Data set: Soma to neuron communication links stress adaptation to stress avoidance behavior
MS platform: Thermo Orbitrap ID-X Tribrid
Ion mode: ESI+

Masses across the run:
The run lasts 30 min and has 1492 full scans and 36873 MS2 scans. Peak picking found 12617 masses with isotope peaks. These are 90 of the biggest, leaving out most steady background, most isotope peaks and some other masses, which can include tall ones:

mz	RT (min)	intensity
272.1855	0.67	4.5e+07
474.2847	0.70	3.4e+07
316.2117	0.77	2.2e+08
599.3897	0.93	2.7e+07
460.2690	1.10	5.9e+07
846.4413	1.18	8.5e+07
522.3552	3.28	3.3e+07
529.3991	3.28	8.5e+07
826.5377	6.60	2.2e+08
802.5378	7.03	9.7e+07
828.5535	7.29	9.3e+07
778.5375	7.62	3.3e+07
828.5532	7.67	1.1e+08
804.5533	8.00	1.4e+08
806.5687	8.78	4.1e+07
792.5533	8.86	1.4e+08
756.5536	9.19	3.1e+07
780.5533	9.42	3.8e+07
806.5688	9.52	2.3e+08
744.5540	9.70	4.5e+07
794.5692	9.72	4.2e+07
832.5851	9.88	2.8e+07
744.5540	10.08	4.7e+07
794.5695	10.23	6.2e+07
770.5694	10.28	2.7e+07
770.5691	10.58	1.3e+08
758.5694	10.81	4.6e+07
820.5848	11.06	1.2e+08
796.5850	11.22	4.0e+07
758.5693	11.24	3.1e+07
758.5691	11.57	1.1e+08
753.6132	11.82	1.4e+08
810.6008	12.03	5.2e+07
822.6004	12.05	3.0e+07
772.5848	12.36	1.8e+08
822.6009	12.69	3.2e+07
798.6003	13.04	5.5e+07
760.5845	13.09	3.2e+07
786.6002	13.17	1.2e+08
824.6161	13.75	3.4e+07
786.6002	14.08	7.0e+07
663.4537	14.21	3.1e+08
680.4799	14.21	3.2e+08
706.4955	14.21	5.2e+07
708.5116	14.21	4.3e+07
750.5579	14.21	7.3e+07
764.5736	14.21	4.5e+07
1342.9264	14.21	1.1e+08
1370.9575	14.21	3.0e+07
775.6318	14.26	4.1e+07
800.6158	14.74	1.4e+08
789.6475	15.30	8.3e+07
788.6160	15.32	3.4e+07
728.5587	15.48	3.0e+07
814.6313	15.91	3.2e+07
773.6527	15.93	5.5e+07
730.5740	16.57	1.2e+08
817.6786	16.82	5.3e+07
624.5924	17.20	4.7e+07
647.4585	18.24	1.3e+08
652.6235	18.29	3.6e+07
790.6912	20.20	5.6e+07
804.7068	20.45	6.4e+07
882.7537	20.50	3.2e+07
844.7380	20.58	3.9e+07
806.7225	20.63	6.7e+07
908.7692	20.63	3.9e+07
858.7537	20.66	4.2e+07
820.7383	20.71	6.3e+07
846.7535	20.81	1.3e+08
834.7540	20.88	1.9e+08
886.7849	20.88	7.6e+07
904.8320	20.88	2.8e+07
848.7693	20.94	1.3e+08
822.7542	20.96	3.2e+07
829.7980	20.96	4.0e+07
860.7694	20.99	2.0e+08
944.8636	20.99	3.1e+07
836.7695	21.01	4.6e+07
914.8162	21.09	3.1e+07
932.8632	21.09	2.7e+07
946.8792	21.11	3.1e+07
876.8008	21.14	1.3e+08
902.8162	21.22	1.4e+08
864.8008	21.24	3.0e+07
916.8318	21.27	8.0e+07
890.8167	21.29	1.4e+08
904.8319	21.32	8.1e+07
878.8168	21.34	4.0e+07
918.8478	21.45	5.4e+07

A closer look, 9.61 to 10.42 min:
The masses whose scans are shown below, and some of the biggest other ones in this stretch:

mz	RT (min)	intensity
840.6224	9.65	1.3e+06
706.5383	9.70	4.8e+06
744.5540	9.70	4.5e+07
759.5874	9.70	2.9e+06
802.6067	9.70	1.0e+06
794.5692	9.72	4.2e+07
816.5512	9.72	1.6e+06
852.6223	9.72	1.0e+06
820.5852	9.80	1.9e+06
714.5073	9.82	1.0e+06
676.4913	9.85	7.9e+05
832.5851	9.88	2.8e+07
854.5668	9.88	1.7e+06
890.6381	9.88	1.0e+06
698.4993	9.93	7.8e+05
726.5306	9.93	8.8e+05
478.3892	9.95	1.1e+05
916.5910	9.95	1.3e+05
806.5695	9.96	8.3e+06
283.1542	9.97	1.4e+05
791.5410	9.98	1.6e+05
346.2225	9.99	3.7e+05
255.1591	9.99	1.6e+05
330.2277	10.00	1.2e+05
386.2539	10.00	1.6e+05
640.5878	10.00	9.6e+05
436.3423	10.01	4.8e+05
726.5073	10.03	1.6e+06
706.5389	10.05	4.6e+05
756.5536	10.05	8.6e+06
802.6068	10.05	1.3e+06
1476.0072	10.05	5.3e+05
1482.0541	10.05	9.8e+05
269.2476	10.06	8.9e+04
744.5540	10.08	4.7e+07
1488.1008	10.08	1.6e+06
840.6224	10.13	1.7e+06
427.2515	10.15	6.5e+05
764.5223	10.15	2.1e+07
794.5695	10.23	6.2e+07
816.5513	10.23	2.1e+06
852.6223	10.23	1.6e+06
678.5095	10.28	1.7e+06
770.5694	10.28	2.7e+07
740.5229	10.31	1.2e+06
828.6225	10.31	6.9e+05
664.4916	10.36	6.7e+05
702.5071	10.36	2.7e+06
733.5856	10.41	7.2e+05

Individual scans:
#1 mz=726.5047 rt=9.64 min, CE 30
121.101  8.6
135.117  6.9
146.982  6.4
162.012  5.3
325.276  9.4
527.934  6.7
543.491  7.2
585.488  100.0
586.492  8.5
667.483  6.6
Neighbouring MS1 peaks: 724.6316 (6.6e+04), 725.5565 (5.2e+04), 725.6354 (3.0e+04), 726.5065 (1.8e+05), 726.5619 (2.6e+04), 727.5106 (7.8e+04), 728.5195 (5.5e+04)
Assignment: Ion formula C40H73NO8P+; adduct and structure open. Confidence 0.98. Likely class: Glycerophospholipids.
Peak assignments:
- 121.101 C9H13+
- 135.117 C10H15+
- 585.488 C38H65O4+ (C2H8NO4P lost)

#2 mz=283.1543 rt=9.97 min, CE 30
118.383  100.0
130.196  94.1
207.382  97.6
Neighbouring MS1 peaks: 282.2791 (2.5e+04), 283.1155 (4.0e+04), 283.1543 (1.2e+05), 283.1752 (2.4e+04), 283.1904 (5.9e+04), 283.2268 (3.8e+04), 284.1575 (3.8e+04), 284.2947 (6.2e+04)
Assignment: Ion formula probably C15H23O5+. This scan alone may not settle the call. Much of the strong signal is not assigned to this ion. The spectrum may be mixed.

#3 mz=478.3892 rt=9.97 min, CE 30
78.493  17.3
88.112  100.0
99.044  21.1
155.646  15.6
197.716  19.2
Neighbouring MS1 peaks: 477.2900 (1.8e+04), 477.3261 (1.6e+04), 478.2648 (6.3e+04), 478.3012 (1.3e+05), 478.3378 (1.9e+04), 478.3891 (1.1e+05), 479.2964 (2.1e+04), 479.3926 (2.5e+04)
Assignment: Ion formula probably C29H52NO4+. Confidence 0.76. The spectrum may be mixed.
Peak assignments:
- 88.112 C5H14N+
- 99.044 C5H7O2+

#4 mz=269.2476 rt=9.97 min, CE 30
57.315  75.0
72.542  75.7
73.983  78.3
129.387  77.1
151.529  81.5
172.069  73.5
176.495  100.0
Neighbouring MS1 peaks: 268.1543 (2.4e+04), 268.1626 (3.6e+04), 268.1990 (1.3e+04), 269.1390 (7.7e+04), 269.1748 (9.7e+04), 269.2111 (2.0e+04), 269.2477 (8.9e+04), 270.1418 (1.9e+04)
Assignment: Ion formula probably C17H33O2+. This scan alone may not settle the call. Much of the strong signal is not assigned to this ion. The spectrum may be mixed.

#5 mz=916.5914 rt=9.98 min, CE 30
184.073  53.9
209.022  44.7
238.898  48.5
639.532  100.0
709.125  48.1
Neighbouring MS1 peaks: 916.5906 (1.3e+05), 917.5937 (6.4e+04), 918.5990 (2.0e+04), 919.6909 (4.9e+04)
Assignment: Level 4: C48H87NO13P+.
Peak assignments:
- 184.073 C5H15NO4P+
- 639.532 C35H76O7P+

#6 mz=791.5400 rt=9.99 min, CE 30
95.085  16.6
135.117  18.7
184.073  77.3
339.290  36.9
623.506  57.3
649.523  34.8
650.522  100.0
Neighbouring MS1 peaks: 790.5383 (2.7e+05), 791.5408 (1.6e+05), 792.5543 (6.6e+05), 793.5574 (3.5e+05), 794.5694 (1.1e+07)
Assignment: Ion formula probably C45H77NO8P+. What was isolated is the M+1 isotope of that ion.

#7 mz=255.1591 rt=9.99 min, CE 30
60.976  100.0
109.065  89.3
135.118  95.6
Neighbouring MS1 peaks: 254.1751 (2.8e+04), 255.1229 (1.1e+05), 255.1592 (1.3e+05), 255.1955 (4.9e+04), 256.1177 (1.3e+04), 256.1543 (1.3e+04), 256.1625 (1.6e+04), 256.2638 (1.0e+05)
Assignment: Ion formula C14H23O4+; adduct and structure open. This scan alone may not settle the call. The spectrum may be mixed.

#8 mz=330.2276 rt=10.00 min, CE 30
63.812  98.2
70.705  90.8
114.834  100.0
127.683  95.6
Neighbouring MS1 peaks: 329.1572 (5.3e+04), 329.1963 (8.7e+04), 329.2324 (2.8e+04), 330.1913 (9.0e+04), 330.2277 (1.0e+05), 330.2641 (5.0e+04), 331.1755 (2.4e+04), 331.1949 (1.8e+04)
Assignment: Ion formula probably C17H32NO5+. This scan alone may not settle the call. Much of the strong signal is not assigned to this ion. The spectrum may be mixed.

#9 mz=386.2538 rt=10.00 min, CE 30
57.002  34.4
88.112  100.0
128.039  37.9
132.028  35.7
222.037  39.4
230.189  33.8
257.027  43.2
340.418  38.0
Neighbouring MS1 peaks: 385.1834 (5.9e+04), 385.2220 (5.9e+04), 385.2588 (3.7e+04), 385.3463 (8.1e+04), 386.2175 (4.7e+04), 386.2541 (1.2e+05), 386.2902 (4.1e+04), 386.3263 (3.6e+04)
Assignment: Ion formula probably C20H36NO6+. This scan alone may not settle the call. Much of the strong signal is not assigned to this ion. The spectrum may be mixed.

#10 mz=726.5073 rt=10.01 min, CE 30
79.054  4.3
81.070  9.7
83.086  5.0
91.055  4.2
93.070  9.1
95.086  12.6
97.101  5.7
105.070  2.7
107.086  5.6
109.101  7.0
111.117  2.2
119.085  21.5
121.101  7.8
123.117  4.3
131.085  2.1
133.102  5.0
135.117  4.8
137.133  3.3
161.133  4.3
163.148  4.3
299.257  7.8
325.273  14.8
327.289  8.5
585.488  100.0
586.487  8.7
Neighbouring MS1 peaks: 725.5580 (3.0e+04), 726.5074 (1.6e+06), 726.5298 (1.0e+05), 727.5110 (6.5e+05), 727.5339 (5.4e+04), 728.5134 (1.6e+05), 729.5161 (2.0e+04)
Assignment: Lipid: PE 35:4 (C40H72NO8P, [M+H]+). Only the total of carbons and double bonds is known.
Peak assignments:
- 79.054 C6H7+
- 81.070 C6H9+
- 83.086 C6H11+
- 91.055 C7H7+
- 93.070 C7H9+
- 95.086 C7H11+
- 97.101 C7H13+
- 107.086 C8H11+
- 109.101 C8H13+
- 119.085 C9H11+
- 121.101 C9H13+
- 123.117 C9H15+
- 133.102 C10H13+
- 135.117 C10H15+
- 161.133 C12H17+
- 163.148 C12H19+
- 299.257 C18H35O3+
- 325.273 C20H37O3+
- 327.289 C20H39O3+
- 585.488 C38H65O4+ (C2H8NO4P lost)

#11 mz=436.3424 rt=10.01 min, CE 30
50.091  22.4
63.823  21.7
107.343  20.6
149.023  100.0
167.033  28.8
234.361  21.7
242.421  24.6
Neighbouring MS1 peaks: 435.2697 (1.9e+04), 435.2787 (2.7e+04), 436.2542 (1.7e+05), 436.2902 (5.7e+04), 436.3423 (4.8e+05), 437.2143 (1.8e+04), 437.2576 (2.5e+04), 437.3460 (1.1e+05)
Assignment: Likely formula C26H42O4 ([M+NH4]+, ion C26H46NO4+). Confidence 0.97. Likely class: Benzene and substituted derivatives.
Peak assignments:
- 149.023 C8H5O3+
- 167.033 C8H7O4+
Ranked candidates for C26H42O4 [M+NH4]+:
- 10% Dinonyl phthalate, CCCCCCCCCOC(=O)c1ccccc1C(=O)OCCCCCCCCC
- 5% bis(2-ethylheptyl) benzene-1,2-dicarboxylate, CCCCCC(CC)COC(=O)c1ccccc1C(=O)OCC(CC)CCCCC
- 5% Di(2,6-dimethyl-4-heptyl) phthalate, CC(C)CC(CC(C)C)OC(=O)c1ccccc1C(=O)OC(CC(C)C)CC(C)C
- 4% dinonan-2-yl benzene-1,3-dicarboxylate, CCCCCCCC(C)OC(=O)c1cccc(C(=O)OC(C)CCCCCCC)c1
- 76% none of these

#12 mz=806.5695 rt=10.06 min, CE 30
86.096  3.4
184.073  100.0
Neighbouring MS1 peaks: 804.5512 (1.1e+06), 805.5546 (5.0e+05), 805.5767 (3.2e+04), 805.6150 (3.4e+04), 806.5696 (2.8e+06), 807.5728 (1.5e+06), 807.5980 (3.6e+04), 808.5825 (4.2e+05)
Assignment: Lipid: PC 38:6 (C46H80NO8P, [M+H]+). Sum composition; the individual chains are not resolved.
Peak assignments:
- 184.073 C5H15NO4P+

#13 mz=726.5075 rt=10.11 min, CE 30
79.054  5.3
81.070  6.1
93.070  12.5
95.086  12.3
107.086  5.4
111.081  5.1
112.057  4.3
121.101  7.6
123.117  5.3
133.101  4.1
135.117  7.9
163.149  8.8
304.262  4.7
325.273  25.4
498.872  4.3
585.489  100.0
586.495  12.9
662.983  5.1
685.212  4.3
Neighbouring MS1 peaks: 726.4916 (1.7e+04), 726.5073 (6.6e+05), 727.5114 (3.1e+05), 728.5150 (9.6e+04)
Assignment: Fragments are those of a phosphatidylethanolamine. Mass fits PE 35:4, C40H72NO8P, as [M+H]+.
Peak assignments:
- 79.054 C6H7+
- 81.070 C6H9+
- 93.070 C7H9+
- 95.086 C7H11+
- 107.086 C8H11+
- 111.081 C7H11O+
- 121.101 C9H13+
- 123.117 C9H15+
- 133.101 C10H13+
- 135.117 C10H15+
- 163.149 C12H19+
- 325.273 C20H37O3+

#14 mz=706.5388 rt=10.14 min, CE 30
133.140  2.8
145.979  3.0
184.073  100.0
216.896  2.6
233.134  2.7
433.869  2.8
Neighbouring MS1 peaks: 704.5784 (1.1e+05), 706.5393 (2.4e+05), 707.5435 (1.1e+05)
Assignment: [M+H]+ of PC 30:0, C38H76NO8P (rule-based lipid annotation).
Peak assignments:
- 184.073 C5H15NO4P+

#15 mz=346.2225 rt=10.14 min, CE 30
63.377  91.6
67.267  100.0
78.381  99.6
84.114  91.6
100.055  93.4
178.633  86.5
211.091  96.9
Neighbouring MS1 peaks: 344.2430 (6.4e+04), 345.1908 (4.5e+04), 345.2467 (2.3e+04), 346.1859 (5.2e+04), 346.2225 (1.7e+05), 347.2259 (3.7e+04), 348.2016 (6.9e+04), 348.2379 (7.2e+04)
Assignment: Ion formula probably C17H32NO6+. This scan alone may not settle the call. Much of the strong signal is not assigned to this ion.

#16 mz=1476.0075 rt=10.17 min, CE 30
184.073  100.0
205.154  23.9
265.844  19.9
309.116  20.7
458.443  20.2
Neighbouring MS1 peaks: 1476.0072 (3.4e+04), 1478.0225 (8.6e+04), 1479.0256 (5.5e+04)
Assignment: [2M+H]+ of PE 36:5, C41H72NO8P. This ion alone may not settle the call. Confidence 0.91.
Peak assignments:
- 184.073 C5H15NO4P+
- 205.154 C9H21N2O3+

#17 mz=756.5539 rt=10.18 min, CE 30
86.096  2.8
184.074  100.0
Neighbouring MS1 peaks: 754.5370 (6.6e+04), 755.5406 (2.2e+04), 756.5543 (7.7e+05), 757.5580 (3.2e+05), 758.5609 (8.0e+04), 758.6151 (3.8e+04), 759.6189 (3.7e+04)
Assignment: [M+H]+ of PC 34:3, C42H78NO8P (rule-based lipid annotation).
Peak assignments:
- 184.074 C5H15NO4P+

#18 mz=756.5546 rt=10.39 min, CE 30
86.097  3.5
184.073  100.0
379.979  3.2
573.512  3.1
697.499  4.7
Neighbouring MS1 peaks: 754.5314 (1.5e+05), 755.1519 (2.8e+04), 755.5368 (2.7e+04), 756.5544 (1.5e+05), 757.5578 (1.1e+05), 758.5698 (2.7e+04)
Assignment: PC 34:3, C42H78NO8P, [M+H]+; phosphatidylcholine by its class-specific fragments.
Peak assignments:
- 184.073 C5H15NO4P+

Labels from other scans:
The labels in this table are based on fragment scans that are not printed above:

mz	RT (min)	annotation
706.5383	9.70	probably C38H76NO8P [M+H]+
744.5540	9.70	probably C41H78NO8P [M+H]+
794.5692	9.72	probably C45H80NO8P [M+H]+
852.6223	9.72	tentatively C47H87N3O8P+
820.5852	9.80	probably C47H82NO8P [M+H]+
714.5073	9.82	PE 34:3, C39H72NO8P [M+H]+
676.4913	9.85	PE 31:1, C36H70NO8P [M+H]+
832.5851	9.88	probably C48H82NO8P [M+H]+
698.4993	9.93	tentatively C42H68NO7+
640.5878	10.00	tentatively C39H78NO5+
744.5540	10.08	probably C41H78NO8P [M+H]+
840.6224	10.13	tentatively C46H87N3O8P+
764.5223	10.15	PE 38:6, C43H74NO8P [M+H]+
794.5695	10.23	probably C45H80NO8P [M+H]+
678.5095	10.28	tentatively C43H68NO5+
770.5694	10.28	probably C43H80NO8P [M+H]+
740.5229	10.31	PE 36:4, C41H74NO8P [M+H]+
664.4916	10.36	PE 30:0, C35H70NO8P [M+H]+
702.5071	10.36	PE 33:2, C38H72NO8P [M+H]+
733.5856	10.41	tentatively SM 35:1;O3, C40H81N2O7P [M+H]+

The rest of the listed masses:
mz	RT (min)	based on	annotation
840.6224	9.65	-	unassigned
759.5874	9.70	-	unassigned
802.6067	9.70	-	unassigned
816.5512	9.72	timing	probably [M+Na]+ of the molecule that gives 794.5692 (C45H80NO8P)
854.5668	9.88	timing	probably [M+Na]+ of the molecule that gives 832.5851 (C48H82NO8P)
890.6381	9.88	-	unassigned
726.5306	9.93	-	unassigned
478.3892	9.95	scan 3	tentatively C29H52NO4+ (the spectrum may be mixed)
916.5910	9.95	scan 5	C48H87NO13P+
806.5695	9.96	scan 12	PC 38:6, C46H80NO8P [M+H]+
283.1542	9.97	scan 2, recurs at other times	tentatively C15H23O5+ (the spectrum may be mixed) (perhaps background, or a peak's tail)
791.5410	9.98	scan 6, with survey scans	probably an isotope peak of 790.5384
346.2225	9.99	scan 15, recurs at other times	tentatively C17H32NO6+ (the spectrum may be mixed) (perhaps background, or a peak's tail)
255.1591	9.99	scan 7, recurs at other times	probably C14H23O4+ (the spectrum may be mixed) (perhaps background, or a peak's tail)
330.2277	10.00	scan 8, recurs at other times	tentatively C17H32NO5+ (the spectrum may be mixed) (perhaps background, or a peak's tail)
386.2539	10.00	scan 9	tentatively C20H36NO6+ (the spectrum may be mixed)
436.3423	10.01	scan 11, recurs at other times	probably C26H42O4 [M+NH4]+ (perhaps background, or a peak's tail)
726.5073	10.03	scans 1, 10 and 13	PE 35:4, C40H72NO8P [M+H]+
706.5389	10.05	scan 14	PC 30:0, C38H76NO8P [M+H]+
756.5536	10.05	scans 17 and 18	PC 34:3, C42H78NO8P [M+H]+
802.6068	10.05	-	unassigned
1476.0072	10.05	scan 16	likely PE 36:5, C41H72NO8P [2M+H]+
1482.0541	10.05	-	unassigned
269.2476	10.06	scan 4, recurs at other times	tentatively C17H33O2+ (the spectrum may be mixed) (perhaps background, or a peak's tail)
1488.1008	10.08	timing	probably [2M+H]+ of the molecule that gives 744.5540 (C41H78NO8P)
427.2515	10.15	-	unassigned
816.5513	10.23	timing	probably [M+Na]+ of the molecule that gives 794.5695 (C45H80NO8P)
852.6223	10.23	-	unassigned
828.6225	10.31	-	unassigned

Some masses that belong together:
- At 9.72 min, 2 masses probably come from one molecule, C45H80NO8P: 794.5692 [M+H]+ and 816.5512 [M+Na]+.
- At 9.88 min, 2 masses probably come from one molecule, C48H82NO8P: 832.5851 [M+H]+ and 854.5668 [M+Na]+.
- At 10.08 min, 2 masses probably come from one molecule, C41H78NO8P: 744.5540 [M+H]+ and 1488.1008 [2M+H]+.
- At 10.23 min, 2 masses probably come from one molecule, C45H80NO8P: 794.5695 [M+H]+ and 816.5513 [M+Na]+.